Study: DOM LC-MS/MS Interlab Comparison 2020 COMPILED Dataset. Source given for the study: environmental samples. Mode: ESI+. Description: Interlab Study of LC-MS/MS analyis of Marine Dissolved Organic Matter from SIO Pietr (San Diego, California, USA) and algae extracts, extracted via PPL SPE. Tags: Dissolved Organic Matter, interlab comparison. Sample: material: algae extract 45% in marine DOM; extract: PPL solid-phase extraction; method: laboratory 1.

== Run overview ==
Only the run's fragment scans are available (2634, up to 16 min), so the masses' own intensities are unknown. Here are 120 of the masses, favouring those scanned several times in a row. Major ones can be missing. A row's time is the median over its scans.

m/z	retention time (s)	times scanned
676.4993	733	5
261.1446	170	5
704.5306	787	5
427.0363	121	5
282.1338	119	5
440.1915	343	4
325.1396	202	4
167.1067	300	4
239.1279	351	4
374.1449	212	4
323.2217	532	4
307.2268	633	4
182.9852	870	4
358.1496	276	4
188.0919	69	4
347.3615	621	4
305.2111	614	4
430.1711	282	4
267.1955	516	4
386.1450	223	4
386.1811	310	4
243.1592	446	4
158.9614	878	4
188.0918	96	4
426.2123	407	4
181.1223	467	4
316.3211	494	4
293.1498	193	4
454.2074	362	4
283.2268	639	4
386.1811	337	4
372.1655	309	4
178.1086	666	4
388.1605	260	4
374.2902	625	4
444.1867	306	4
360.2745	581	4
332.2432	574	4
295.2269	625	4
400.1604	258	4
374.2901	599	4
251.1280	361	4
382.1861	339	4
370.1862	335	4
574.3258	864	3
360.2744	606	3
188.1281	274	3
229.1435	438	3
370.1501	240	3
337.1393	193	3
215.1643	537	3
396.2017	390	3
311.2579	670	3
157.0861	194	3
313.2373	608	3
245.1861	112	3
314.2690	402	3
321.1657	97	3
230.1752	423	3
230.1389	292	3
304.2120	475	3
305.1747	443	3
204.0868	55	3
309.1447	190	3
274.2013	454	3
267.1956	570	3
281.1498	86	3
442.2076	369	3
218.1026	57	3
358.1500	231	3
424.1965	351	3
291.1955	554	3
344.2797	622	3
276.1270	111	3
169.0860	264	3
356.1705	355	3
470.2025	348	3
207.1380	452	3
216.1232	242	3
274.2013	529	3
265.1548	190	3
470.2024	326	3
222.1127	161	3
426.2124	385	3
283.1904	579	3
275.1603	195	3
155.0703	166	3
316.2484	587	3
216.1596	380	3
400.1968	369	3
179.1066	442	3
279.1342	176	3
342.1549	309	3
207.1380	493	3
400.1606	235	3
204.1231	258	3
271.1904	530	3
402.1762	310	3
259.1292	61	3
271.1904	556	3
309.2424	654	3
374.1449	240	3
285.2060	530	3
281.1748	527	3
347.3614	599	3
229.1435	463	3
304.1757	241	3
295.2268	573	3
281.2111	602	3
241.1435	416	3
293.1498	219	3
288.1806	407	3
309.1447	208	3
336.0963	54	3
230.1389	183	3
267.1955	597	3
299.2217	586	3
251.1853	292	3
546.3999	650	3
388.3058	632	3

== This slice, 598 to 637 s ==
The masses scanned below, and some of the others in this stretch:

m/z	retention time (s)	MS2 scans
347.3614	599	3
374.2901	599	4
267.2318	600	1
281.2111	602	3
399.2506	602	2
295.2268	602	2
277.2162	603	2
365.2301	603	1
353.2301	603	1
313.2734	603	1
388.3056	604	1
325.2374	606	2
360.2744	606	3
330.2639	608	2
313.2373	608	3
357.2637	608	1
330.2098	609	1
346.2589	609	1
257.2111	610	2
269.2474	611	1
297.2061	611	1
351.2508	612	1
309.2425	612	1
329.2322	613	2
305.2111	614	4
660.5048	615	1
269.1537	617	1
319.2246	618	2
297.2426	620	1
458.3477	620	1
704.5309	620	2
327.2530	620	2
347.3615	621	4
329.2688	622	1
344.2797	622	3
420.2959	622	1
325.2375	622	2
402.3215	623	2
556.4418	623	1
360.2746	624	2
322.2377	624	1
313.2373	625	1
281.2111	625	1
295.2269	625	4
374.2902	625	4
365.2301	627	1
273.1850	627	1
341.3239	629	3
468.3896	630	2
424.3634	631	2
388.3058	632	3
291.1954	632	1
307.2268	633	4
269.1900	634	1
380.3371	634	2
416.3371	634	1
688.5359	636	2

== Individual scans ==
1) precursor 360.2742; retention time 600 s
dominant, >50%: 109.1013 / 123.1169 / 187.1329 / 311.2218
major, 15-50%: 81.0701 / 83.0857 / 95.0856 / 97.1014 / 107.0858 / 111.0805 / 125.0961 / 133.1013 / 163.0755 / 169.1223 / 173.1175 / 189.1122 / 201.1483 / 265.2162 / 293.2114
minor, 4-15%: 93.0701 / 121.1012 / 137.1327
Ion formula C19H38NO5+; adduct and structure open.
Peak assignments: 81.0701 C6H9+; 83.0857 C6H11+; 93.0701 C7H9+; 95.0856 C7H11+; 97.1014 C7H13+; 107.0858 C8H11+; 109.1013 C8H13+; 111.0805 C7H11O+; 123.1169 C9H15+; 125.0961 C8H13O+; 133.1013 C10H13+; 137.1327 C10H17+; 163.0755 C10H11O2+; 169.1223 C10H17O2+; 173.1175 C9H17O3+; 187.1329 C10H19O3+; 189.1122 C9H17O4+; 201.1483 C11H21O3+; 265.2162 C17H29O2+; 293.2114 C18H29O3+; 311.2218 C18H31O4+

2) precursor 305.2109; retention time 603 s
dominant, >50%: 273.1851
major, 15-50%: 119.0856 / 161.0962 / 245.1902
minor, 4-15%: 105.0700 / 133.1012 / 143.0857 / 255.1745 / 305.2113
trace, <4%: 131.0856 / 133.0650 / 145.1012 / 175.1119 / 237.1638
Ion formula C19H29O3+; adduct and structure open.
Peak assignments: 105.0700 C8H9+; 119.0856 C9H11+; 133.1012 C10H13+; 143.0857 C11H11+; 161.0962 C11H13O+; 245.1902 C17H25O+ (loss of C2H4O2); 255.1745 C18H23O+; 273.1851 C18H25O2+ (loss of CH4O); 305.2113 C19H29O3+ precursor

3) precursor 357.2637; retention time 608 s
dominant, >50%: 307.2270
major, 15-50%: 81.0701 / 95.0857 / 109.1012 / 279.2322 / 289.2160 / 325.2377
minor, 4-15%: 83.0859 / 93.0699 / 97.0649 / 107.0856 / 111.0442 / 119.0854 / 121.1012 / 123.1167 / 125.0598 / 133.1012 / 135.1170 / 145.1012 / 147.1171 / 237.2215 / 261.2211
C20H37O5+; most likely C20H36O5 as [M+H]+. No structure assigned.
Peak assignments: 81.0701 C6H9+; 83.0859 C6H11+; 93.0699 C7H9+; 95.0857 C7H11+; 97.0649 C6H9O+; 107.0856 C8H11+; 109.1012 C8H13+; 111.0442 C6H7O2+; 119.0854 C9H11+; 123.1167 C9H15+; 125.0598 C7H9O2+; 133.1012 C10H13+; 135.1170 C10H15+; 145.1012 C11H13+; 147.1171 C11H15+; 237.2215 C16H29O+; 261.2211 C18H29O+; 279.2322 C18H31O2+ (loss of C2H6O3); 289.2160 C19H29O2+; 307.2270 C19H31O3+; 325.2377 C19H33O4+ (loss of CH4O)

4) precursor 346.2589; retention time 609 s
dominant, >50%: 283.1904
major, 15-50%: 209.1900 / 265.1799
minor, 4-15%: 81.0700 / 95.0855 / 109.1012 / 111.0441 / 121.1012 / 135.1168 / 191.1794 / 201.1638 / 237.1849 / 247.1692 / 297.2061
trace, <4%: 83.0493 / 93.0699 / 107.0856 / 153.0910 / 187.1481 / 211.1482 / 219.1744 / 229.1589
C18H36NO5+; most likely C18H32O5 as [M+NH4]+. No structure assigned.
Peak assignments: 81.0700 C6H9+; 95.0855 C7H11+; 109.1012 C8H13+; 111.0441 C6H7O2+; 135.1168 C10H15+; 201.1638 C15H21+; 209.1900 C14H25O+; 237.1849 C15H25O2+; 247.1692 C16H23O2+; 265.1799 C16H25O3+; 283.1904 C16H27O4+; 297.2061 C17H29O4+

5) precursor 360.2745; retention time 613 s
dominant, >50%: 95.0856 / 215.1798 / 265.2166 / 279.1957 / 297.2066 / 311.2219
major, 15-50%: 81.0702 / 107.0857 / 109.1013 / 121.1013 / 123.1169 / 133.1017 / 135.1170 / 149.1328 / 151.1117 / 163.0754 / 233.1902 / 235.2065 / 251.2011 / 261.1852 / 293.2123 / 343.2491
Ion formula C19H38NO5+; adduct and structure open.
Peak assignments: 81.0702 C6H9+; 95.0856 C7H11+; 107.0857 C8H11+; 109.1013 C8H13+; 123.1169 C9H15+; 133.1017 C10H13+; 135.1170 C10H15+; 149.1328 C11H17+; 151.1117 C10H15O+; 163.0754 C10H11O2+; 215.1798 C16H23+; 233.1902 C16H25O+; 235.2065 C16H27O+; 251.2011 C16H27O2+; 261.1852 C17H25O2+; 265.2166 C17H29O2+; 279.1957 C17H27O3+; 293.2123 C18H29O3+; 297.2066 C17H29O4+; 311.2219 C18H31O4+; 343.2491 C19H35O5+ (loss of NH3)

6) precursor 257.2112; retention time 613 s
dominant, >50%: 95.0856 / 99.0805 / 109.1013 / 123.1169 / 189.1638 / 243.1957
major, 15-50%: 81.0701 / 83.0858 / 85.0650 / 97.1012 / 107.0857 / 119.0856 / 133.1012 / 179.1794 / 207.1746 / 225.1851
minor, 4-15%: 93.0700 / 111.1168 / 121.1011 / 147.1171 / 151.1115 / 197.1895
Ion formula C15H29O3+; adduct and structure open.
Peak assignments: 81.0701 C6H9+; 83.0858 C6H11+; 85.0650 C5H9O+; 93.0700 C7H9+; 95.0856 C7H11+; 97.1012 C7H13+; 99.0805 C6H11O+; 107.0857 C8H11+; 109.1013 C8H13+; 111.1168 C8H15+; 119.0856 C9H11+; 123.1169 C9H15+; 133.1012 C10H13+; 179.1794 C13H23+ (loss of C2H6O3); 189.1638 C14H21+; 197.1895 C13H25O+ (loss of C2H4O2); 207.1746 C14H23O+; 225.1851 C14H25O2+ (loss of CH4O); 243.1957 C14H27O3+ (loss of CH2)

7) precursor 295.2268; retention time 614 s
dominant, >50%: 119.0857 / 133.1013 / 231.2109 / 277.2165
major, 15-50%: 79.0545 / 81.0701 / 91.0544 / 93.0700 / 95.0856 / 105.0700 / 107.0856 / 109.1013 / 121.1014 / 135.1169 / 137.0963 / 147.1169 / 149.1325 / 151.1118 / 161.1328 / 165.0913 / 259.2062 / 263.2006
Ion formula C18H31O3+; adduct and structure open.
Peak assignments: 79.0545 C6H7+; 81.0701 C6H9+; 91.0544 C7H7+; 93.0700 C7H9+; 95.0856 C7H11+; 105.0700 C8H9+; 107.0856 C8H11+; 109.1013 C8H13+; 119.0857 C9H11+; 133.1013 C10H13+; 135.1169 C10H15+; 137.0963 C9H13O+; 147.1169 C11H15+; 149.1325 C11H17+; 151.1118 C10H15O+; 161.1328 C12H17+; 165.0913 C10H13O2+; 231.2109 C17H27+ (loss of CH2O2 + H2O); 259.2062 C18H27O+ (loss of 2 H2O); 263.2006 C17H27O2+ (loss of CH4O); 277.2165 C18H29O2+ (loss of H2O)

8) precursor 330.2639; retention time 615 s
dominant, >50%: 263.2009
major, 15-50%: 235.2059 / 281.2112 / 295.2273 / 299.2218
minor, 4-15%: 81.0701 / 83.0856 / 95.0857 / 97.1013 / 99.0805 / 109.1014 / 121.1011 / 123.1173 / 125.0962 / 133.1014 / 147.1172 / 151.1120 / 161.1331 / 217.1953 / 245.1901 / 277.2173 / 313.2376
C18H36NO4+; most likely C18H32O4 as [M+NH4]+. No structure assigned.
Peak assignments: 81.0701 C6H9+; 83.0856 C6H11+; 95.0857 C7H11+; 97.1013 C7H13+; 99.0805 C6H11O+; 109.1014 C8H13+; 123.1173 C9H15+; 125.0962 C8H13O+; 133.1014 C10H13+; 147.1172 C11H15+; 151.1120 C10H15O+; 161.1331 C12H17+; 217.1953 C16H25+; 235.2059 C16H27O+; 245.1901 C17H25O+; 263.2009 C17H27O2+; 277.2173 C18H29O2+ (loss of 2 H2O + NH3); 281.2112 C17H29O3+; 295.2273 C18H31O3+ (loss of H2O + NH3); 299.2218 C17H31O4+ (loss of CH5N); 313.2376 C18H33O4+ (loss of NH3)

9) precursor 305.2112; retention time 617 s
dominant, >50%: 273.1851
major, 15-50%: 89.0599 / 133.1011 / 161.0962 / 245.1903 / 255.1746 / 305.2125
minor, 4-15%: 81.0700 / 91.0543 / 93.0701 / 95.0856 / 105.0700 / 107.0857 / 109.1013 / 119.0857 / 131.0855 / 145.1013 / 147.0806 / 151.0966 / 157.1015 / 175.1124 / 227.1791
Ion formula C19H29O3+; adduct and structure open.
Possible structures for C19H28O3 [M+H]+ (probability): CCC=CC=C1C(=O)C=CC1CCCCCCCC(=O)OC (21%); not listed (79%)
Peak assignments: 81.0700 C6H9+; 91.0543 C7H7+; 93.0701 C7H9+; 95.0856 C7H11+; 105.0700 C8H9+; 107.0857 C8H11+; 109.1013 C8H13+; 119.0857 C9H11+; 131.0855 C10H11+; 133.1011 C10H13+; 145.1013 C11H13+; 147.0806 C10H11O+; 157.1015 C12H13+; 161.0962 C11H13O+; 175.1124 C12H15O+; 227.1791 C17H23+ (loss of C2H6O3); 245.1903 C17H25O+ (loss of C2H4O2); 255.1746 C18H23O+; 273.1851 C18H25O2+ (loss of CH4O); 305.2125 C19H29O3+ precursor

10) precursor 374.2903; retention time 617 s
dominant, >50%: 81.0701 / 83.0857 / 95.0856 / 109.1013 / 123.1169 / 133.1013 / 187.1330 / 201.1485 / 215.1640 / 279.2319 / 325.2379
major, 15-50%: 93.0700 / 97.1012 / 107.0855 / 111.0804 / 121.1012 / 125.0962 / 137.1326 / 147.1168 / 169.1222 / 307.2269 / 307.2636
Ion formula C20H40NO5+; adduct and structure open.
Peak assignments: 81.0701 C6H9+; 83.0857 C6H11+; 93.0700 C7H9+; 95.0856 C7H11+; 97.1012 C7H13+; 107.0855 C8H11+; 109.1013 C8H13+; 111.0804 C7H11O+; 123.1169 C9H15+; 125.0962 C8H13O+; 133.1013 C10H13+; 137.1326 C10H17+; 147.1168 C11H15+; 169.1222 C10H17O2+; 187.1330 C10H19O3+; 201.1485 C11H21O3+; 215.1640 C12H23O3+; 279.2319 C18H31O2+; 307.2269 C19H31O3+; 325.2379 C19H33O4+

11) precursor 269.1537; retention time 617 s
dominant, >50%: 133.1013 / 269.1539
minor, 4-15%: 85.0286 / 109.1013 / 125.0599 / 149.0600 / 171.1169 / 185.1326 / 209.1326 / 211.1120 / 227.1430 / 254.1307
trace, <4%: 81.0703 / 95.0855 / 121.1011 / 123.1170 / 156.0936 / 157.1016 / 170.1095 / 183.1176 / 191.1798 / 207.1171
Ion formula C18H21O2+; adduct and structure open.
Peak assignments: 85.0286 C4H5O2+; 95.0855 C7H11+; 109.1013 C8H13+; 123.1170 C9H15+; 125.0599 C7H9O2+; 133.1013 C10H13+; 149.0600 C9H9O2+; 157.1016 C12H13+; 171.1169 C13H15+ (loss of C5H6O2); 185.1326 C14H17+ (loss of C4H4O2); 209.1326 C16H17+ (loss of C2H4O2); 211.1120 C15H15O+ (loss of C3H6O); 227.1430 C16H19O+ (loss of C2H2O); 269.1539 C18H21O2+ precursor

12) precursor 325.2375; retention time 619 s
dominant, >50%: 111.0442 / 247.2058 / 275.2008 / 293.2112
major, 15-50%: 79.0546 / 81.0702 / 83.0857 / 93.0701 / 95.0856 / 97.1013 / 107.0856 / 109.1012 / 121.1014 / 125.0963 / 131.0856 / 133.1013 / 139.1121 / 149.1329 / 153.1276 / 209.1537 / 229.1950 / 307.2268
Ion formula C19H33O4+; adduct and structure open.
Peak assignments: 79.0546 C6H7+; 81.0702 C6H9+; 83.0857 C6H11+; 93.0701 C7H9+; 95.0856 C7H11+; 97.1013 C7H13+; 107.0856 C8H11+; 109.1012 C8H13+; 111.0442 C6H7O2+; 125.0963 C8H13O+; 131.0856 C10H11+; 133.1013 C10H13+; 139.1121 C9H15O+; 149.1329 C11H17+; 153.1276 C10H17O+; 209.1537 C13H21O2+; 229.1950 C17H25+; 247.2058 C17H27O+ (loss of C2H6O3); 275.2008 C18H27O2+; 293.2112 C18H29O3+ (loss of CH4O); 307.2268 C19H31O3+ (loss of H2O)

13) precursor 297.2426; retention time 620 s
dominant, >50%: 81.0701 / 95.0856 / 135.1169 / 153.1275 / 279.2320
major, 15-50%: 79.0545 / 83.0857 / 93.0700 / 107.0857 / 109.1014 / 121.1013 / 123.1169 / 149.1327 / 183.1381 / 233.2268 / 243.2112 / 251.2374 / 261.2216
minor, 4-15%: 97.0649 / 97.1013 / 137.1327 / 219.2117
Probably FA 18:2;O, C18H32O3, as [M+H]+.
Peak assignments: 79.0545 C6H7+; 81.0701 C6H9+; 83.0857 C6H11+; 93.0700 C7H9+; 95.0856 C7H11+; 97.0649 C6H9O+; 97.1013 C7H13+; 107.0857 C8H11+; 109.1014 C8H13+; 123.1169 C9H15+; 135.1169 C10H15+; 137.1327 C10H17+; 149.1327 C11H17+; 153.1275 C10H17O+; 183.1381 C11H19O2+; 219.2117 C16H27+ (loss of C2H6O3); 233.2268 C17H29+ (loss of CH2O2 + H2O); 243.2112 C18H27+ (loss of 3 H2O); 251.2374 C17H31O+ (loss of CH2O2); 261.2216 C18H29O+ (loss of 2 H2O); 279.2320 C18H31O2+ (loss of H2O)

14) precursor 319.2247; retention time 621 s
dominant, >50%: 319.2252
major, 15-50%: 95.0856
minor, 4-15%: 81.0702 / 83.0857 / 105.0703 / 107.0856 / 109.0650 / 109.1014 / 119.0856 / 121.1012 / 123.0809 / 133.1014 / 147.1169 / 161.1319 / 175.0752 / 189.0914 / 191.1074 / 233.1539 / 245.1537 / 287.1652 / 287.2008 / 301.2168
Elutes with scan 13, and together they fit one molecule, C18H32O3, as [M+H]+ there and [M+Na]+ here. So this ion is probably C18H32NaO3+.
Peak assignments: 81.0702 C6H9+; 83.0857 C6H11+; 95.0856 C7H11+; 105.0703 C8H9+; 107.0856 C8H11+; 109.0650 C7H9O+; 109.1014 C8H13+; 119.0856 C9H11+; 123.0809 C8H11O+; 133.1014 C10H13+; 147.1169 C11H15+; 161.1319 C12H17+; 319.2252 C18H32NaO3+ precursor

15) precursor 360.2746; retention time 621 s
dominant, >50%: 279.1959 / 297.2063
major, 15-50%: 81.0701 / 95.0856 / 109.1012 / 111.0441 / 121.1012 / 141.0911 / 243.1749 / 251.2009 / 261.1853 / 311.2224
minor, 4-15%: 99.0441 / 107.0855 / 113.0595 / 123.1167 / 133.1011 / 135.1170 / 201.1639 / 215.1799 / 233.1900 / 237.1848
C19H38NO5+; most likely C19H34O5 as [M+NH4]+. No structure assigned.
Peak assignments: 81.0701 C6H9+; 95.0856 C7H11+; 99.0441 C5H7O2+; 107.0855 C8H11+; 109.1012 C8H13+; 111.0441 C6H7O2+; 113.0595 C6H9O2+; 123.1167 C9H15+; 133.1011 C10H13+; 135.1170 C10H15+; 141.0911 C8H13O2+; 215.1799 C16H23+; 233.1900 C16H25O+; 243.1749 C17H23O+; 251.2009 C16H27O2+; 261.1853 C17H25O2+; 279.1959 C17H27O3+; 297.2063 C17H29O4+; 311.2224 C18H31O4+

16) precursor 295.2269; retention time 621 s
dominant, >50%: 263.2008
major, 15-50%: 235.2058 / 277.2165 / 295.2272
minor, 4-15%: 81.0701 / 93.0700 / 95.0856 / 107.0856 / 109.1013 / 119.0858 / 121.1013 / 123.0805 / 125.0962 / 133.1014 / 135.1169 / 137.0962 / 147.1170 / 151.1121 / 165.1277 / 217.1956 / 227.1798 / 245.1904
Ion formula C18H31O3+; adduct and structure open.
Peak assignments: 81.0701 C6H9+; 93.0700 C7H9+; 95.0856 C7H11+; 107.0856 C8H11+; 109.1013 C8H13+; 119.0858 C9H11+; 123.0805 C8H11O+; 125.0962 C8H13O+; 133.1014 C10H13+; 135.1169 C10H15+; 137.0962 C9H13O+; 147.1170 C11H15+; 151.1121 C10H15O+; 165.1277 C11H17O+; 217.1956 C16H25+ (loss of C2H6O3); 227.1798 C17H23+; 235.2058 C16H27O+ (loss of C2H4O2); 245.1904 C17H25O+; 263.2008 C17H27O2+ (loss of CH4O); 277.2165 C18H29O2+ (loss of H2O); 295.2272 C18H31O3+ precursor

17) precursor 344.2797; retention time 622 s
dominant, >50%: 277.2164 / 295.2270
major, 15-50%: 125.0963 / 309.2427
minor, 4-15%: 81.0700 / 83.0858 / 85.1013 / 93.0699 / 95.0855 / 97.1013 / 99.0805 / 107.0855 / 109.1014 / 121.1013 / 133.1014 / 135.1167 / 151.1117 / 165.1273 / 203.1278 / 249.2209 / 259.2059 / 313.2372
Ion formula C19H38NO4+; adduct and structure open. Likely class: Fatty Acyls.
Peak assignments: 81.0700 C6H9+; 83.0858 C6H11+; 85.1013 C6H13+; 93.0699 C7H9+; 95.0855 C7H11+; 97.1013 C7H13+; 99.0805 C6H11O+; 107.0855 C8H11+; 109.1014 C8H13+; 125.0963 C8H13O+; 133.1014 C10H13+; 135.1167 C10H15+; 151.1117 C10H15O+; 165.1273 C11H17O+; 203.1278 C10H19O4+; 249.2209 C17H29O+; 259.2059 C18H27O+; 277.2164 C18H29O2+; 295.2270 C18H31O3+; 309.2427 C19H33O3+ (loss of H2O + NH3); 313.2372 C18H33O4+ (loss of CH5N)

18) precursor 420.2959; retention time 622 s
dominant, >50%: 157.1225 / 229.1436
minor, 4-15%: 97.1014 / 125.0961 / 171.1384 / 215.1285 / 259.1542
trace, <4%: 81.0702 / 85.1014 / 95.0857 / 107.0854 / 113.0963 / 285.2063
C21H42NO7+; most likely C21H38O7 as [M+NH4]+. No structure assigned.
Peak assignments: 97.1014 C7H13+; 125.0961 C8H13O+; 157.1225 C9H17O2+; 171.1384 C10H19O2+; 215.1285 C11H19O4+; 229.1436 C12H21O4+; 259.1542 C13H23O5+

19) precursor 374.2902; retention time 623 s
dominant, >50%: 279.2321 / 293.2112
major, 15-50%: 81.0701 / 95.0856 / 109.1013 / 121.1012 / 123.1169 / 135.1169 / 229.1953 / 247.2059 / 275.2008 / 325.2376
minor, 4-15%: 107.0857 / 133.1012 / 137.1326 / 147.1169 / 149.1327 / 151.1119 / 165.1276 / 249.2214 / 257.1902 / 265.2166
Ion formula C20H40NO5+; adduct and structure open.
Peak assignments: 81.0701 C6H9+; 95.0856 C7H11+; 107.0857 C8H11+; 109.1013 C8H13+; 123.1169 C9H15+; 133.1012 C10H13+; 135.1169 C10H15+; 137.1326 C10H17+; 147.1169 C11H15+; 149.1327 C11H17+; 151.1119 C10H15O+; 165.1276 C11H17O+; 229.1953 C17H25+; 247.2059 C17H27O+; 249.2214 C17H29O+; 257.1902 C18H25O+; 265.2166 C17H29O2+; 275.2008 C18H27O2+; 279.2321 C18H31O2+; 293.2112 C18H29O3+; 325.2376 C19H33O4+

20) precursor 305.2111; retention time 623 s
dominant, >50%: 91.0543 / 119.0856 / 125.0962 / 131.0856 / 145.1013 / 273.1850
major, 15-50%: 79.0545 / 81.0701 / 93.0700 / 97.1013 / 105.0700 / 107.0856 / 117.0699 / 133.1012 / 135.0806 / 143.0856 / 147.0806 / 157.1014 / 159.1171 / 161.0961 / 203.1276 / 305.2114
Ion formula C19H29O3+; adduct and structure open.
Peak assignments: 79.0545 C6H7+; 81.0701 C6H9+; 91.0543 C7H7+; 93.0700 C7H9+; 97.1013 C7H13+; 105.0700 C8H9+; 107.0856 C8H11+; 117.0699 C9H9+; 119.0856 C9H11+; 125.0962 C8H13O+; 131.0856 C10H11+; 133.1012 C10H13+; 135.0806 C9H11O+; 143.0856 C11H11+; 145.1013 C11H13+; 147.0806 C10H11O+; 157.1014 C12H13+; 159.1171 C12H15+; 161.0961 C11H13O+; 273.1850 C18H25O2+ (loss of CH4O); 305.2114 C19H29O3+ precursor

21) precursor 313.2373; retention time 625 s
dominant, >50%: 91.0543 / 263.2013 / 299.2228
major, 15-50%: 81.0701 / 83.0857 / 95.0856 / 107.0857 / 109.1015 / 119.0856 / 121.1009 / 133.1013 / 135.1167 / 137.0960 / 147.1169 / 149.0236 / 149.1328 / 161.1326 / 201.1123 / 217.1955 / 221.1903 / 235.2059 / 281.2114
A weak lead: FA 17:2;O2 methyl ester, C18H32O4, [M+H]+.
Peak assignments: 81.0701 C6H9+; 83.0857 C6H11+; 91.0543 C7H7+; 95.0856 C7H11+; 107.0857 C8H11+; 109.1015 C8H13+; 119.0856 C9H11+; 133.1013 C10H13+; 135.1167 C10H15+; 137.0960 C9H13O+; 147.1169 C11H15+; 149.1328 C11H17+; 161.1326 C12H17+; 201.1123 C10H17O4+; 217.1955 C16H25+; 221.1903 C15H25O+ (loss of C3H8O3); 235.2059 C16H27O+ (loss of C2H6O3); 263.2013 C17H27O2+; 281.2114 C17H29O3+ (loss of CH4O); 299.2228 C17H31O4+ (loss of CH2)

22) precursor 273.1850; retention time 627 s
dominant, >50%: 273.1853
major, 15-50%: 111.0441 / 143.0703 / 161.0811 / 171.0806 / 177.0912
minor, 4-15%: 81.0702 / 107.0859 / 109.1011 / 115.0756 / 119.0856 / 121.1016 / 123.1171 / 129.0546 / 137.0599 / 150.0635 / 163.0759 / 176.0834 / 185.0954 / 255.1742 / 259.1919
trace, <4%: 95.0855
C18H25O2+; most likely C18H24O2 as [M+H]+. No structure assigned.
Peak assignments: 81.0702 C6H9+; 95.0855 C7H11+; 107.0859 C8H11+; 109.1011 C8H13+; 111.0441 C6H7O2+; 115.0756 C6H11O2+; 119.0856 C9H11+; 123.1171 C9H15+; 137.0599 C8H9O2+; 163.0759 C10H11O2+; 171.0806 C12H11O+; 176.0834 C11H12O2+•; 177.0912 C11H13O2+ (loss of C7H12); 185.0954 C13H13O+ (loss of C5H12O); 255.1742 C18H23O+ (loss of H2O); 273.1853 C18H25O2+ precursor

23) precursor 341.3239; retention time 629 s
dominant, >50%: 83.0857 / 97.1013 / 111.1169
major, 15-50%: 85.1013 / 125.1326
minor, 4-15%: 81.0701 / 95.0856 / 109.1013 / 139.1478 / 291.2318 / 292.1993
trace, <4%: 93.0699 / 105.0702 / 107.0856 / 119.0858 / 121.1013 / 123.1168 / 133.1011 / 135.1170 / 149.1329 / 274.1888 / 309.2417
C22H45S+; most likely C22H44S as [M+H]+. No structure assigned.
Peak assignments: 81.0701 C6H9+; 83.0857 C6H11+; 85.1013 C6H13+; 95.0856 C7H11+; 97.1013 C7H13+; 109.1013 C8H13+; 111.1169 C8H15+; 125.1326 C9H17+; 139.1478 C10H19+

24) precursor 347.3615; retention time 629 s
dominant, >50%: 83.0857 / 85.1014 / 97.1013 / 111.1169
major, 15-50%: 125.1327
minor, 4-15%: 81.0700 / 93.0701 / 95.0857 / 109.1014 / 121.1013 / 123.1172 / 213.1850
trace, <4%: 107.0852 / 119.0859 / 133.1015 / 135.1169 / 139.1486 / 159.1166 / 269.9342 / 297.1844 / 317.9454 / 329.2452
By mass alone: 125.1327 C9H17+, 111.1169 C8H15+, 109.1014 C8H13+, 97.1013 C7H13+, 95.0857 C7H11+, 85.1014 C6H13+, 83.0857 C6H11+, 81.0700 C6H9+.

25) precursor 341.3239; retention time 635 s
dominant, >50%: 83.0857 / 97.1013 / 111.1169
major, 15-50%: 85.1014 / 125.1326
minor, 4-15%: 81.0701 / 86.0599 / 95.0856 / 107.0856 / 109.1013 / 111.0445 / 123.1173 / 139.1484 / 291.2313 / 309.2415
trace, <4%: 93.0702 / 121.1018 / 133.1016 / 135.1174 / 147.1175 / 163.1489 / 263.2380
C22H45S+; most likely C22H44S as [M+H]+. No structure assigned.
Peak assignments: 81.0701 C6H9+; 83.0857 C6H11+; 85.1014 C6H13+; 95.0856 C7H11+; 97.1013 C7H13+; 109.1013 C8H13+; 111.1169 C8H15+; 123.1173 C9H15+; 125.1326 C9H17+; 139.1484 C10H19+

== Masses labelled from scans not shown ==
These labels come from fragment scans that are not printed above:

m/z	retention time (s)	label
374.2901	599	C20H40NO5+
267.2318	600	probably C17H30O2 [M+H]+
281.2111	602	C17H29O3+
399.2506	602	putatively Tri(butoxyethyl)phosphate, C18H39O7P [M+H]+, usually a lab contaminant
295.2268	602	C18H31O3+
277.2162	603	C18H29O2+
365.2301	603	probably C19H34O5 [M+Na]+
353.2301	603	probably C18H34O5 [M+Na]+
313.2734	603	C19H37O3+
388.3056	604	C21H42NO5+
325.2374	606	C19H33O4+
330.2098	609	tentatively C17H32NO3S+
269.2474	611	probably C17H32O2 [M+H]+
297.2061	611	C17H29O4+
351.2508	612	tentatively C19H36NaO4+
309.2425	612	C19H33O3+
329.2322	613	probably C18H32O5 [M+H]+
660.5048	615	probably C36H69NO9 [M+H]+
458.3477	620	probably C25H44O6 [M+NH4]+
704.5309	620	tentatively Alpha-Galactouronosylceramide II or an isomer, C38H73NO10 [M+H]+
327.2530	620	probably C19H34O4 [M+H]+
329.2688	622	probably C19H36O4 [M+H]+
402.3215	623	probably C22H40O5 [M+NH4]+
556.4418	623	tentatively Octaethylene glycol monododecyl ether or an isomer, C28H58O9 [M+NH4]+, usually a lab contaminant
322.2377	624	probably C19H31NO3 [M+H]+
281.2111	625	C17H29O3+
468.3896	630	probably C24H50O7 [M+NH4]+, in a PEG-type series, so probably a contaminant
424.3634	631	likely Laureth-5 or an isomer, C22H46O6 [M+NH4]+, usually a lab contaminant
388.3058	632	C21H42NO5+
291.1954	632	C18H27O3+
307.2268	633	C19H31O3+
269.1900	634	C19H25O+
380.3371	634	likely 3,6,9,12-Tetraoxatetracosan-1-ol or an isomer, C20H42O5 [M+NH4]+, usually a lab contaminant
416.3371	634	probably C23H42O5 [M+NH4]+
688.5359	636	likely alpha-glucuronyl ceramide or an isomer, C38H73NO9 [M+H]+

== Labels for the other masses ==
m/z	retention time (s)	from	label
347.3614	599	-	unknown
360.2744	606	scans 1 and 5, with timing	probably [M+NH4]+ of the molecule that gives 365.2301 (C19H34O5)
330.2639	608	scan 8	probably C18H32O4 [M+NH4]+
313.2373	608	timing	probably [M+H]+ of the molecule that gives 330.2639 (C18H32O4)
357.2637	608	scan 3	probably C20H36O5 [M+H]+
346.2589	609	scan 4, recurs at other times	probably C18H32O5 [M+NH4]+ (perhaps background, or a peak's tail)
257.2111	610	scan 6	C15H29O3+
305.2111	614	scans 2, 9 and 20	C19H29O3+
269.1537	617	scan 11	C18H21O2+
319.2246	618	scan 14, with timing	probably [M+Na]+ of the molecule that gives 297.2426 (likely FA 18:2;O)
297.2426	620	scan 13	likely FA 18:2;O, C18H32O3 [M+H]+
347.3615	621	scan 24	unknown
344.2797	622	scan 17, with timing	probably [M+NH4]+ of the molecule that gives 327.2530 (C19H34O4)
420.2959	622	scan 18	probably C21H38O7 [M+NH4]+
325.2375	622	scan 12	C19H33O4+
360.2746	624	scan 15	probably C19H34O5 [M+NH4]+
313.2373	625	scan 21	tentatively FA 17:2;O2 methyl ester, C18H32O4 [M+H]+
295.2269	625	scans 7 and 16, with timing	probably [M+H-H2O]+ of the molecule that gives 313.2373 (tentatively FA 17:2;O2 methyl ester)
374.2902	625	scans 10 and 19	C20H40NO5+
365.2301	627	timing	probably [M+Na]+ of the molecule that gives 360.2746 (C19H34O5)
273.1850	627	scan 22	probably C18H24O2 [M+H]+
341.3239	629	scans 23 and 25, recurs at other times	probably C22H44S [M+H]+ (perhaps background, or a peak's tail)

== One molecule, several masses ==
- At 603 s, 2 masses probably come from one molecule, C19H34O5: 365.2301 [M+Na]+ and 360.2744 [M+NH4]+.
- At 608 s, 2 masses probably come from one molecule, C18H32O4: 330.2639 [M+NH4]+ and 313.2373 [M+H]+.
- At 620 s, 2 masses probably come from one molecule, likely FA 18:2;O (C18H32O3): 297.2426 [M+H]+ and 319.2246 [M+Na]+.
- At 620 s, 2 masses probably come from one molecule, C19H34O4: 327.2530 [M+H]+ and 344.2797 [M+NH4]+.
- At 624 s, 2 masses probably come from one molecule, C19H34O5: 360.2746 [M+NH4]+ and 365.2301 [M+Na]+.
- At 625 s, 2 masses probably come from one molecule, tentatively FA 17:2;O2 methyl ester (C18H32O4): 313.2373 [M+H]+ and 295.2269 [M+H-H2O]+.